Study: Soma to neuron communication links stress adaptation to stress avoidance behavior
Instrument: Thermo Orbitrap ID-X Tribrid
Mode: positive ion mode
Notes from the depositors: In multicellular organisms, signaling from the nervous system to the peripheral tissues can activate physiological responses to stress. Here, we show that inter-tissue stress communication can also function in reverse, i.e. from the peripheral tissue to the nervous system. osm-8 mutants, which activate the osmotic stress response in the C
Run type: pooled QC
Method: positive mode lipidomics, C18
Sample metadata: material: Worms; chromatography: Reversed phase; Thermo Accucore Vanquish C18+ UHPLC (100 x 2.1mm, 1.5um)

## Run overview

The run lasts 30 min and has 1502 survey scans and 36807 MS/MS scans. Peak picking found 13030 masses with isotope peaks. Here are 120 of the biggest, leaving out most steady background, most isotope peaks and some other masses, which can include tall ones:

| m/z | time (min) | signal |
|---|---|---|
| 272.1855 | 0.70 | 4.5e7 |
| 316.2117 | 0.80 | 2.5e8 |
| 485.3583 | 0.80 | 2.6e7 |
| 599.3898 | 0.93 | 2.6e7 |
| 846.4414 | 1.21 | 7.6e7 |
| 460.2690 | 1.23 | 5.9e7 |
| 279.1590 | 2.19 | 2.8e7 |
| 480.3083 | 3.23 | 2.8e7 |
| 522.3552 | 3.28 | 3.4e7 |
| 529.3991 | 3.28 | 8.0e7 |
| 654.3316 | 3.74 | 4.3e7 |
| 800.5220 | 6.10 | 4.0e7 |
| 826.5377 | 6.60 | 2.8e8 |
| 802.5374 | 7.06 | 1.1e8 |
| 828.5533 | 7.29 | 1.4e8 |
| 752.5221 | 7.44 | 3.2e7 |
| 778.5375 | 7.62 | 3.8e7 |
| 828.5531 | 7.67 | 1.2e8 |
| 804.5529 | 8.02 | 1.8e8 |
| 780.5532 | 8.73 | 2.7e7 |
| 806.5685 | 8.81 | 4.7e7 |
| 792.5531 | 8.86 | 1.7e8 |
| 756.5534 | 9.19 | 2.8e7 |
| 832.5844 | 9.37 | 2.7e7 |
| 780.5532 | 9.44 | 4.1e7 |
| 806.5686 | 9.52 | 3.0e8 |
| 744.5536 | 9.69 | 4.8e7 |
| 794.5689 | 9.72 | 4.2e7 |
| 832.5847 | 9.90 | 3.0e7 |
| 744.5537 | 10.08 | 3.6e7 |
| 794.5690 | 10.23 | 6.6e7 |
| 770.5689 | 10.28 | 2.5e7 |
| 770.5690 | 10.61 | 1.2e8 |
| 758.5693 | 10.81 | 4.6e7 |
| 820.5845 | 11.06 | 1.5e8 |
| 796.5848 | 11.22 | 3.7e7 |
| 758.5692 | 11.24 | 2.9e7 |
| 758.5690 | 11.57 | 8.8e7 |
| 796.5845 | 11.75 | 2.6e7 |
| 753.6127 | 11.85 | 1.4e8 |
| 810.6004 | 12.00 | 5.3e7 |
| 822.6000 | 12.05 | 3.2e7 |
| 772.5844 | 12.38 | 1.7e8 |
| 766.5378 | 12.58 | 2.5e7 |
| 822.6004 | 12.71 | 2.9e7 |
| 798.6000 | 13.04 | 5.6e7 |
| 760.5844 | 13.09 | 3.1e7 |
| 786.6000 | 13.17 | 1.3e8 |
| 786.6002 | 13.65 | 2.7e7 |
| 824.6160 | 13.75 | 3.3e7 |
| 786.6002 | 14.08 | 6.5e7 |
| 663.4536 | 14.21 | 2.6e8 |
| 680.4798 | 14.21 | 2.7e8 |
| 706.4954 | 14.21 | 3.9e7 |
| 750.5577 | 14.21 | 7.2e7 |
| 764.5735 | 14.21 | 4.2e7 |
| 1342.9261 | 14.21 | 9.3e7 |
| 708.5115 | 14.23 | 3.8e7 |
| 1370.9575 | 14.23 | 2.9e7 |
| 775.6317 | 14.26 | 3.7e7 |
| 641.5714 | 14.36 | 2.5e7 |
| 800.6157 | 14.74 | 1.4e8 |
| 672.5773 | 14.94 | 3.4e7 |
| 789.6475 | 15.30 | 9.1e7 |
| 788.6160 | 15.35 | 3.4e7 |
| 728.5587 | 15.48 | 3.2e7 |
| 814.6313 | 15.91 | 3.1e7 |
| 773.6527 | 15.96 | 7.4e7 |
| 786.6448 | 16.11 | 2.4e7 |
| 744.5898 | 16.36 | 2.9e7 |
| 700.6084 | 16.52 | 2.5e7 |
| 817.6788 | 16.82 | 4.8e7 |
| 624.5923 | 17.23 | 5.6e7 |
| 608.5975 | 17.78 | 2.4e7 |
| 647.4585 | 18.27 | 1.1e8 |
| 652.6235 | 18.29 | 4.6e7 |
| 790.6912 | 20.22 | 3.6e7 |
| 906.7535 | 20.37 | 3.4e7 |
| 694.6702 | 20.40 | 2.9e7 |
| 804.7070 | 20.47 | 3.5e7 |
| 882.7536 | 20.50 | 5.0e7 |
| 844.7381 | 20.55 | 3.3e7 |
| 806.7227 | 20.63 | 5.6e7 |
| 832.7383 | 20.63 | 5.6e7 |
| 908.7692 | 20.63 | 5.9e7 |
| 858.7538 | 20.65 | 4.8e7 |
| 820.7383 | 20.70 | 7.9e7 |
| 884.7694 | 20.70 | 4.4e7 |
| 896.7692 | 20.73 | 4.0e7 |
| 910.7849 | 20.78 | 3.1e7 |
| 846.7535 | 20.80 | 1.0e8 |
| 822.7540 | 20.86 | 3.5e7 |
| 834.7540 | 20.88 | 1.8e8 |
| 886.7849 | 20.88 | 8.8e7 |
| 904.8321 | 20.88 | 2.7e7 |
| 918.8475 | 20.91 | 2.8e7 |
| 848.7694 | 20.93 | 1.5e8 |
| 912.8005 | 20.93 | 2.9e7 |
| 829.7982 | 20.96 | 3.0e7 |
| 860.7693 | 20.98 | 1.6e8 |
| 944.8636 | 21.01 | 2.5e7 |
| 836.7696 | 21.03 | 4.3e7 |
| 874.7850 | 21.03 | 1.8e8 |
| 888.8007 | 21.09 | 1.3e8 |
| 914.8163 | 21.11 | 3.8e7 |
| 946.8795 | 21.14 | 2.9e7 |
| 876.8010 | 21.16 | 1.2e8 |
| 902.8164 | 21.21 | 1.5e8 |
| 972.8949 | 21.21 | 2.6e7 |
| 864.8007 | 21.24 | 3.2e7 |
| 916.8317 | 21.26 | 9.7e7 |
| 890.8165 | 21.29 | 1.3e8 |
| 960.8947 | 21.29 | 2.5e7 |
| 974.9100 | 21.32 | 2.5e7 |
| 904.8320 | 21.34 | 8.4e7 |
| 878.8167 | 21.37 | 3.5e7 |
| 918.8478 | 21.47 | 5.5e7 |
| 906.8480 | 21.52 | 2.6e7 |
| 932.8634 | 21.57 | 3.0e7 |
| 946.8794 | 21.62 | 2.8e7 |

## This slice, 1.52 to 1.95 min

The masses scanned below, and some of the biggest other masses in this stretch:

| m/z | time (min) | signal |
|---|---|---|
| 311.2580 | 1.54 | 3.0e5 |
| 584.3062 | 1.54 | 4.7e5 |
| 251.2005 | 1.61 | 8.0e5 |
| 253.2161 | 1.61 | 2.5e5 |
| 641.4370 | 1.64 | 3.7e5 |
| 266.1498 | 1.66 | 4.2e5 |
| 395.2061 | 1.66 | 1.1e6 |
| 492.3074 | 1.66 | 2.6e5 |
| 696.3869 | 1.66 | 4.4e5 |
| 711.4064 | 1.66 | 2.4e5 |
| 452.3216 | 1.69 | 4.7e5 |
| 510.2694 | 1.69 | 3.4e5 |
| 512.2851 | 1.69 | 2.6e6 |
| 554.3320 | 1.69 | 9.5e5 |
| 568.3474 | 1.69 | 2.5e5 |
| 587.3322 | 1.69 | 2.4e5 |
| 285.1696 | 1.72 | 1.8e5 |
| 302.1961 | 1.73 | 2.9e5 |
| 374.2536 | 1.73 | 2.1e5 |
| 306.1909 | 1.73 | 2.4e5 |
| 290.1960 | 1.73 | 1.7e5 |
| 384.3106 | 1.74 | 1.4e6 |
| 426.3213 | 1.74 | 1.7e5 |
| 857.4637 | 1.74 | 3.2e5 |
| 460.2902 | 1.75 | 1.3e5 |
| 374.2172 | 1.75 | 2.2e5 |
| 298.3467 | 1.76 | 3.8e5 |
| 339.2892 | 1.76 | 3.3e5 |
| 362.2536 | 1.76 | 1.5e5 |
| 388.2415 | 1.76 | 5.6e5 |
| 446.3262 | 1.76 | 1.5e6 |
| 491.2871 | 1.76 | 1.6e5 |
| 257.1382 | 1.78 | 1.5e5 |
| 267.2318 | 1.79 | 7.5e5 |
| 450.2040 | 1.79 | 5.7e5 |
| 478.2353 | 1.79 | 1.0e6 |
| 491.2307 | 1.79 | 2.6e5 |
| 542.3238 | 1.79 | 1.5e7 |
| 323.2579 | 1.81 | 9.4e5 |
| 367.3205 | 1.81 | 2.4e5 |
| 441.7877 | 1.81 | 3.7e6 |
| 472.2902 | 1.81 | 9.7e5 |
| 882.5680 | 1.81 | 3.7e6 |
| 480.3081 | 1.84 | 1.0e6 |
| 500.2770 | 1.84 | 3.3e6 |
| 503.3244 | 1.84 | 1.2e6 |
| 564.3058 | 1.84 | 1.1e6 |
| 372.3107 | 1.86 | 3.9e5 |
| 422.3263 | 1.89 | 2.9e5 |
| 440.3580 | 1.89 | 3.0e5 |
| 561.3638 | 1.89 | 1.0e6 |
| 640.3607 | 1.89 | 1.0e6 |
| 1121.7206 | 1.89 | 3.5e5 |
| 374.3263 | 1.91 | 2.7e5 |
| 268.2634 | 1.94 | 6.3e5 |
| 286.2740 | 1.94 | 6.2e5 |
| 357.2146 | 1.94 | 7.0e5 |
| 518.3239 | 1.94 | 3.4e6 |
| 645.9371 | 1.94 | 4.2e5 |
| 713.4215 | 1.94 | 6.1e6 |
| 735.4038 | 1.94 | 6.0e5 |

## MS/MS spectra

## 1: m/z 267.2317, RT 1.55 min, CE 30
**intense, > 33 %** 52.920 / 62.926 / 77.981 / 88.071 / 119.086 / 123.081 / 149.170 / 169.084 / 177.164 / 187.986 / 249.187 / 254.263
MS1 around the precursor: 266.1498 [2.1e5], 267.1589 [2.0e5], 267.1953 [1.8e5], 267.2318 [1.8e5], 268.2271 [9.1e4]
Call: Tentative composition C17H31O2+. Some main peaks are unassigned, so the spectrum may be mixed. The spectrum may be mixed.

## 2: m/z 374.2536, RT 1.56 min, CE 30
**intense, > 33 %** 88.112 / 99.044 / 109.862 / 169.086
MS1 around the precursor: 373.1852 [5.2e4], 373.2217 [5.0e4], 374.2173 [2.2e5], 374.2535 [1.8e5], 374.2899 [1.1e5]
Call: The ion is C19H36NO6+. Confidence 0.91.
Peaks: 88.112 C5H14N+; 99.044 C5H7O2+; 169.086 C9H13O3+

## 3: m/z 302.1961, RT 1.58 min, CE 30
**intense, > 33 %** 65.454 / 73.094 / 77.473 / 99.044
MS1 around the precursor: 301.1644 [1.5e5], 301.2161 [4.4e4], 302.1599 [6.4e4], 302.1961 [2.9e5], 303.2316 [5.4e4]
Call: The ion is C15H28NO5+. This scan alone may not settle the call. Some main peaks are unassigned, so the spectrum may be mixed.

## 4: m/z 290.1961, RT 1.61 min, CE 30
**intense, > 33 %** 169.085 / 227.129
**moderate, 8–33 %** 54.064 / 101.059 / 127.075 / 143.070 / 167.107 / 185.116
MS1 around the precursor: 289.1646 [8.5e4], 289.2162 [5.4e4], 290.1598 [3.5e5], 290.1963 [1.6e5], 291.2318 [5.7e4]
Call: Ion C14H28NO5+, likely [M+NH4]+ of C14H24O5; structure open. Some main peaks are unassigned, so the spectrum may be mixed. The spectrum may be mixed.

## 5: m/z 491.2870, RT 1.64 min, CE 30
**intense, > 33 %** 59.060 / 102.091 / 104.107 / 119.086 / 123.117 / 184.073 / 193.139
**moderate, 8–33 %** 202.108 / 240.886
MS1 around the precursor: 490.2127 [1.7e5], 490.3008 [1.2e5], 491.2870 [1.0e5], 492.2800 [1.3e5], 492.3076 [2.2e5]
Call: Low-mass fragments fit 123.117 C9H15+, 119.086 C9H11+, 104.107 C5H14NO+, 102.091 C5H12NO+, 59.060 C2H7N2+. Possible markers: 104.107 (choline). The spectrum may be mixed.

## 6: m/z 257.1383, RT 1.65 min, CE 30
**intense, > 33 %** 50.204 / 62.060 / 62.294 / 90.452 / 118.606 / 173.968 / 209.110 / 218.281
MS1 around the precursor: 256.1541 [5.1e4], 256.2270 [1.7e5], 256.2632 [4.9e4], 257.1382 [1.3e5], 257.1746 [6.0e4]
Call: The ion is C13H21O5+. This ion alone may not settle the call. Some main peaks are unassigned, so the spectrum may be mixed. The spectrum may be mixed.

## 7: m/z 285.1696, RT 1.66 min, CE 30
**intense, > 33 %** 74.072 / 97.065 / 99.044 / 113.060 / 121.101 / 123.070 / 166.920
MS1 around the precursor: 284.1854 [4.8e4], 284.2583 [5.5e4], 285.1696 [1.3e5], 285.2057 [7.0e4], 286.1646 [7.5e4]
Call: Tentative composition C15H25O5+. Confidence 0.65. The spectrum may be mixed.
Peaks: 97.065 C6H9O+; 99.044 C5H7O2+; 113.060 C6H9O2+; 121.101 C9H13+

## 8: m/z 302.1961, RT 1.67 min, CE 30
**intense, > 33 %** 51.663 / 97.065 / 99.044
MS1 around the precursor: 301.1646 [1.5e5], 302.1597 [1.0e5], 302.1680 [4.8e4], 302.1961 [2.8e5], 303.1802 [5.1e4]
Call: The ion is C15H28NO5+. Confidence 0.97.
Peaks: 97.065 C6H9O+; 99.044 C5H7O2+

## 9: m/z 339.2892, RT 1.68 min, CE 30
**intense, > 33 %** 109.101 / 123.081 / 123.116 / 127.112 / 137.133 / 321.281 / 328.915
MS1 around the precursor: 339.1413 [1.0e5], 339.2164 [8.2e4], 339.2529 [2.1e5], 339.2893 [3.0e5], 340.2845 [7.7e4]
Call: Tentative composition C21H39O3+. Confidence 0.87. The spectrum may be mixed.
Peaks: 109.101 C8H13+; 123.081 C8H11O+; 123.116 C9H15+; 127.112 C8H15O+; 137.133 C10H17+

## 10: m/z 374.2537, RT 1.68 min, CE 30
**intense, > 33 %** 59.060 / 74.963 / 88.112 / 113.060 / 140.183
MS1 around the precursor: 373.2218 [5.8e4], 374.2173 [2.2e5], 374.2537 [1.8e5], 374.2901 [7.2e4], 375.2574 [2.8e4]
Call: Tentative composition C19H36NO6+. This scan alone may not settle the call. Confidence 0.88. The spectrum may be mixed.
Peaks: 88.112 C5H14N+; 113.060 C6H9O2+

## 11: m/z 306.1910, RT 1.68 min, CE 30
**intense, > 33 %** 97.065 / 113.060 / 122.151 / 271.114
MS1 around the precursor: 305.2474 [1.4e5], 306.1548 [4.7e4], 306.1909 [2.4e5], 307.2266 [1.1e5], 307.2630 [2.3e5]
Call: Tentative composition C14H28NO6+. Confidence 0.80.
Peaks: 97.065 C6H9O+; 113.060 C6H9O2+

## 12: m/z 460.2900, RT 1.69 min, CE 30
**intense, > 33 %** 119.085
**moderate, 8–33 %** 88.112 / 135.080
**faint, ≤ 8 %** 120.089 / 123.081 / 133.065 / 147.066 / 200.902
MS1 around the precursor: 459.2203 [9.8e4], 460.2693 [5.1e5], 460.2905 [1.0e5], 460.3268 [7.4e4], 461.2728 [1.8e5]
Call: Low-mass fragments fit 135.080 C9H11O+, 119.085 C9H11+, 88.112 C5H14N+. The spectrum may be mixed.

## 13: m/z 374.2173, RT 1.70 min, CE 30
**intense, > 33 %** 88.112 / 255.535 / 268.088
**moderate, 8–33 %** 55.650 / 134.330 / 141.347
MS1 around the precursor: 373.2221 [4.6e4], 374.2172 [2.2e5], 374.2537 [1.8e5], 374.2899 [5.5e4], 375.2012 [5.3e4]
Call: Tentative composition C18H32NO7+. This scan alone may not settle the call. Some main peaks are unassigned, so the spectrum may be mixed. The spectrum may be mixed.

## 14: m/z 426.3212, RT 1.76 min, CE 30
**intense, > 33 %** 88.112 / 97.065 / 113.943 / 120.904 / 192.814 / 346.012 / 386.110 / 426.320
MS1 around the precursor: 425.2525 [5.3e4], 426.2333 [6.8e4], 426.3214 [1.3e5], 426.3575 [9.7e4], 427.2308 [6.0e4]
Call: Tentative composition C24H44NO5+. The spectrum may be mixed.

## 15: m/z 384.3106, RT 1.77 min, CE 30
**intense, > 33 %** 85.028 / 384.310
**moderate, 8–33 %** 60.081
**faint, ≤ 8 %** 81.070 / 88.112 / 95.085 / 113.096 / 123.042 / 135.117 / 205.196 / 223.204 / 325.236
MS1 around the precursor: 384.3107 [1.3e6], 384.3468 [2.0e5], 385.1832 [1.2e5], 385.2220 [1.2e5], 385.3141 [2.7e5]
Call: CAR 15:1, C22H41NO4, [M+H]+; acylcarnitine by its class-specific fragments.
Peaks: 60.081 C3H10N+; 81.070 C6H9+; 85.028 C4H5O2+; 88.112 C5H14N+; 95.085 C7H11+; 113.096 C7H13O+; 135.117 C10H15+; 223.204 C15H27O+; 325.236 C19H33O4+ (loss of C3H9N); 384.310 C22H42NO4+ precursor

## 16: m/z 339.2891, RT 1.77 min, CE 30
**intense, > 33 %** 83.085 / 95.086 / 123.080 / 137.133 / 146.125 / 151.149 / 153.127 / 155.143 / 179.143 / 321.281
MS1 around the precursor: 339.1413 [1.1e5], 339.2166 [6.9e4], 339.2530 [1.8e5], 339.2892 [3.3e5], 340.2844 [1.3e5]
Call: The ion is C21H39O3+. Possibly formed in the source. Confidence 0.96.
Peaks: 83.085 C6H11+; 95.086 C7H11+; 123.080 C8H11O+; 137.133 C10H17+; 153.127 C10H17O+; 155.143 C10H19O+; 179.143 C12H19O+

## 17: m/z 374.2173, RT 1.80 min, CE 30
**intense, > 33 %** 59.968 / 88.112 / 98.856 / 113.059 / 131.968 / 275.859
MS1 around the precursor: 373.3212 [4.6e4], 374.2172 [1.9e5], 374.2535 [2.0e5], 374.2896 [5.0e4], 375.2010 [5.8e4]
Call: Tentative composition C18H32NO7+. This scan alone may not settle the call. The spectrum may be mixed.

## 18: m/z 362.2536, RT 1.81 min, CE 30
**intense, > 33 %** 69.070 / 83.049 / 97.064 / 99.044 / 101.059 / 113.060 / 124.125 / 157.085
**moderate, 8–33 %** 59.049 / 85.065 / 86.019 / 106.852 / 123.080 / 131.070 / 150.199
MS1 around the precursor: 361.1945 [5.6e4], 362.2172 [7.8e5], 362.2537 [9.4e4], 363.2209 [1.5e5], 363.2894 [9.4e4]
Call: Tentative composition C18H36NO6+. This ion alone may not settle the call. Confidence 0.57. The spectrum may be mixed.
Peaks: 59.049 C3H7O+; 69.070 C5H9+; 83.049 C5H7O+; 85.065 C5H9O+; 97.064 C6H9O+; 99.044 C5H7O2+; 101.059 C5H9O2+; 113.060 C6H9O2+; 123.080 C8H11O+; 131.070 C6H11O3+; 157.085 C8H13O3+

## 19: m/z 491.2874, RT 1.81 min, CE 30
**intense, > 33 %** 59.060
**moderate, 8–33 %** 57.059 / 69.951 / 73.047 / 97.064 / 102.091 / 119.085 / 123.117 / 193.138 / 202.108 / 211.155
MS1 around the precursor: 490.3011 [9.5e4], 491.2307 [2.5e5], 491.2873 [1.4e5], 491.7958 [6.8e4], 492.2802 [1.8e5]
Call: Low-mass fragments fit 123.117 C9H15+, 119.085 C9H11+, 102.091 C5H12NO+, 97.064 C6H9O+, 59.060 C2H7N2+. The spectrum may be mixed.

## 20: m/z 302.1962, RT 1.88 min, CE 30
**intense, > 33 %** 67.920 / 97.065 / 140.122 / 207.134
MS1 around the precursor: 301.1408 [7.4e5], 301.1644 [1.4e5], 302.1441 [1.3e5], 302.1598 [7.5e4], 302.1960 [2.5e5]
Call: Tentative composition C15H28NO5+. This scan alone may not settle the call.

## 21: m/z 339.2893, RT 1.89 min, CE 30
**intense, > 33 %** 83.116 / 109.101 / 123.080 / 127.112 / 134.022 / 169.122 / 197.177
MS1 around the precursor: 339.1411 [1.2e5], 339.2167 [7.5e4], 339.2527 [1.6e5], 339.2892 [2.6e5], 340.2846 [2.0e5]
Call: Tentative composition C21H39O3+. Confidence 0.65. The spectrum may be mixed.
Peaks: 109.101 C8H13+; 123.080 C8H11O+; 127.112 C8H15O+; 169.122 C10H17O2+
Candidates for C21H38O3 [M+H]+, with the chance of each: [(1S,5R)-5-methyl-2-undec-1-en-6-yloxycycloheptyl] acetate, C=CCCCC(CCCCC)OC1CCC(C)CCC1OC(C)=O, p=11%; other, p=89%

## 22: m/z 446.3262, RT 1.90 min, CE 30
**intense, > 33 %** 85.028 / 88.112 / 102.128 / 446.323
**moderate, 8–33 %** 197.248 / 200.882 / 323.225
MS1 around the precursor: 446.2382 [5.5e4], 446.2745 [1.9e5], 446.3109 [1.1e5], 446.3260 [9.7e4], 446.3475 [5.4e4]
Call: Tentative composition C27H44NO4+. Confidence 0.59. The spectrum may be mixed.
Peaks: 85.028 C4H5O2+; 88.112 C5H14N+; 102.128 C6H16N+; 446.323 C27H44NO4+ precursor

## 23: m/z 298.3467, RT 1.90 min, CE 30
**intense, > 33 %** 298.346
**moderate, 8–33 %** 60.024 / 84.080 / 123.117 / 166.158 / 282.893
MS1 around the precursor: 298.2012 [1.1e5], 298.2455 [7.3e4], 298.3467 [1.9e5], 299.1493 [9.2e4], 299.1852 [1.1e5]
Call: The ion is C20H44N+. The spectrum may be mixed.

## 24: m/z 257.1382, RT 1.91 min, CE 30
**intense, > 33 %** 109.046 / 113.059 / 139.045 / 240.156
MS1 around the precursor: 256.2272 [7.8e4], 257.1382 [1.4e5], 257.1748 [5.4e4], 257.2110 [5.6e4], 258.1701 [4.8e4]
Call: The ion is C13H21O5+. This ion alone may not settle the call. Some main peaks are unassigned, so the spectrum may be mixed. The spectrum may be mixed.

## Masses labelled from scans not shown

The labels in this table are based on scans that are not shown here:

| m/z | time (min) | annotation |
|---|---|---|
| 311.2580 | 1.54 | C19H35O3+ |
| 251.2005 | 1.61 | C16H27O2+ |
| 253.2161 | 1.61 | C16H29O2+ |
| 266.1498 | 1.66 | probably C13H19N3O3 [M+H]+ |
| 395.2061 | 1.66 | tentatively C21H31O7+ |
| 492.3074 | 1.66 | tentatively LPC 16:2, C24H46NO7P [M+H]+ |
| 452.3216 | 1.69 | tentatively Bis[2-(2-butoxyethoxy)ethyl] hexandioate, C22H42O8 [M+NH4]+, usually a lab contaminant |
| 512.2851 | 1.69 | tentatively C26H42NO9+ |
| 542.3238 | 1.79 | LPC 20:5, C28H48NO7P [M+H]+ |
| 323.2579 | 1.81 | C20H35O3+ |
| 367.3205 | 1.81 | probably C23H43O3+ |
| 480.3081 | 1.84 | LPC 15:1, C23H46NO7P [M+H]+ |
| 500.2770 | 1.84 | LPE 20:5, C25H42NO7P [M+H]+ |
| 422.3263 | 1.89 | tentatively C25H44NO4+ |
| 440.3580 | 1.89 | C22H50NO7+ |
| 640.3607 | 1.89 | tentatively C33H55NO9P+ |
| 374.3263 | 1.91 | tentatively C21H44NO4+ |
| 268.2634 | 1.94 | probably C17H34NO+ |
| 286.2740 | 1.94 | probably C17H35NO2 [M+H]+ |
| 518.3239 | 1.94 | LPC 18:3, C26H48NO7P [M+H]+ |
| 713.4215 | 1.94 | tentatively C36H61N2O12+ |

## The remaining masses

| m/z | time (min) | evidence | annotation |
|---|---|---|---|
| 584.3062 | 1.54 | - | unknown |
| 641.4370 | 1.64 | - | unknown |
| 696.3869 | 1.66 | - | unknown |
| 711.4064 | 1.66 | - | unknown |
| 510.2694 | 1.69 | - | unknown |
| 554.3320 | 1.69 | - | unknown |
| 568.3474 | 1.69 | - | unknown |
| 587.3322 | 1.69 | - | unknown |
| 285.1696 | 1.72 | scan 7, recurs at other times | tentatively C15H25O5+ (the spectrum may be mixed) (perhaps background, or a peak's tail) |
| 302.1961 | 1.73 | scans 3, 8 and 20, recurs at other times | probably C15H28NO5+ (the spectrum may be mixed) (perhaps background, or a peak's tail) |
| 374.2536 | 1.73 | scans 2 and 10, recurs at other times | C19H36NO6+ (perhaps background, or a peak's tail) |
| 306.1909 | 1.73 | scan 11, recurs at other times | tentatively C14H28NO6+ (perhaps background, or a peak's tail) |
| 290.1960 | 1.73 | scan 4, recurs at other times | probably C14H24O5 [M+NH4]+ (the spectrum may be mixed) (perhaps background, or a peak's tail) |
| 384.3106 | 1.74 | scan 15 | CAR 15:1, C22H41NO4 [M+H]+ |
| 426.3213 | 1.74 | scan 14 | tentatively C24H44NO5+ (the spectrum may be mixed) |
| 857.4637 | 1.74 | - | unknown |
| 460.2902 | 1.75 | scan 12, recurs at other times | unknown (perhaps background, or a peak's tail) |
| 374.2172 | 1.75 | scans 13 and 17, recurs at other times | tentatively C18H32NO7+ (the spectrum may be mixed) (perhaps background, or a peak's tail) |
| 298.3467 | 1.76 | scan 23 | probably C20H44N+ (the spectrum may be mixed) |
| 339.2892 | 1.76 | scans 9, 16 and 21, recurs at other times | tentatively C21H39O3+ (the spectrum may be mixed) (perhaps background, or a peak's tail) |
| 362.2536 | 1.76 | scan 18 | tentatively C18H36NO6+ (the spectrum may be mixed) |
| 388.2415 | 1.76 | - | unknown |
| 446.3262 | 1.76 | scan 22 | tentatively C27H44NO4+ (the spectrum may be mixed) |
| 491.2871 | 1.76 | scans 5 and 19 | unknown |
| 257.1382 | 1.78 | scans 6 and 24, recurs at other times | probably C13H21O5+ (the spectrum may be mixed) (perhaps background, or a peak's tail) |
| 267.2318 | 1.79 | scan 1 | tentatively C17H31O2+ (the spectrum may be mixed) |
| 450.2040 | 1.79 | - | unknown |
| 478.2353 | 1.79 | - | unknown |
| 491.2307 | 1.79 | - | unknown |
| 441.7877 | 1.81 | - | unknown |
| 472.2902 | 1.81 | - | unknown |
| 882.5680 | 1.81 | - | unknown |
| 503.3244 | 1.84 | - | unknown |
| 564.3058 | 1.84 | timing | probably [M+Na]+ of the molecule that gives 542.3238 (LPC 20:5) |
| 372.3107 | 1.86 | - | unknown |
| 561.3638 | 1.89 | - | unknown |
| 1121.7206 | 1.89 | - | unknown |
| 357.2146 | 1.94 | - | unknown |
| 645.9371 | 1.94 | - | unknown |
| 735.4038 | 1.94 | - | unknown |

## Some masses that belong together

- At 1.79 min, 2 masses probably come from one molecule, LPC 20:5 (C28H48NO7P): 542.3238 [M+H]+ and 564.3058 [M+Na]+.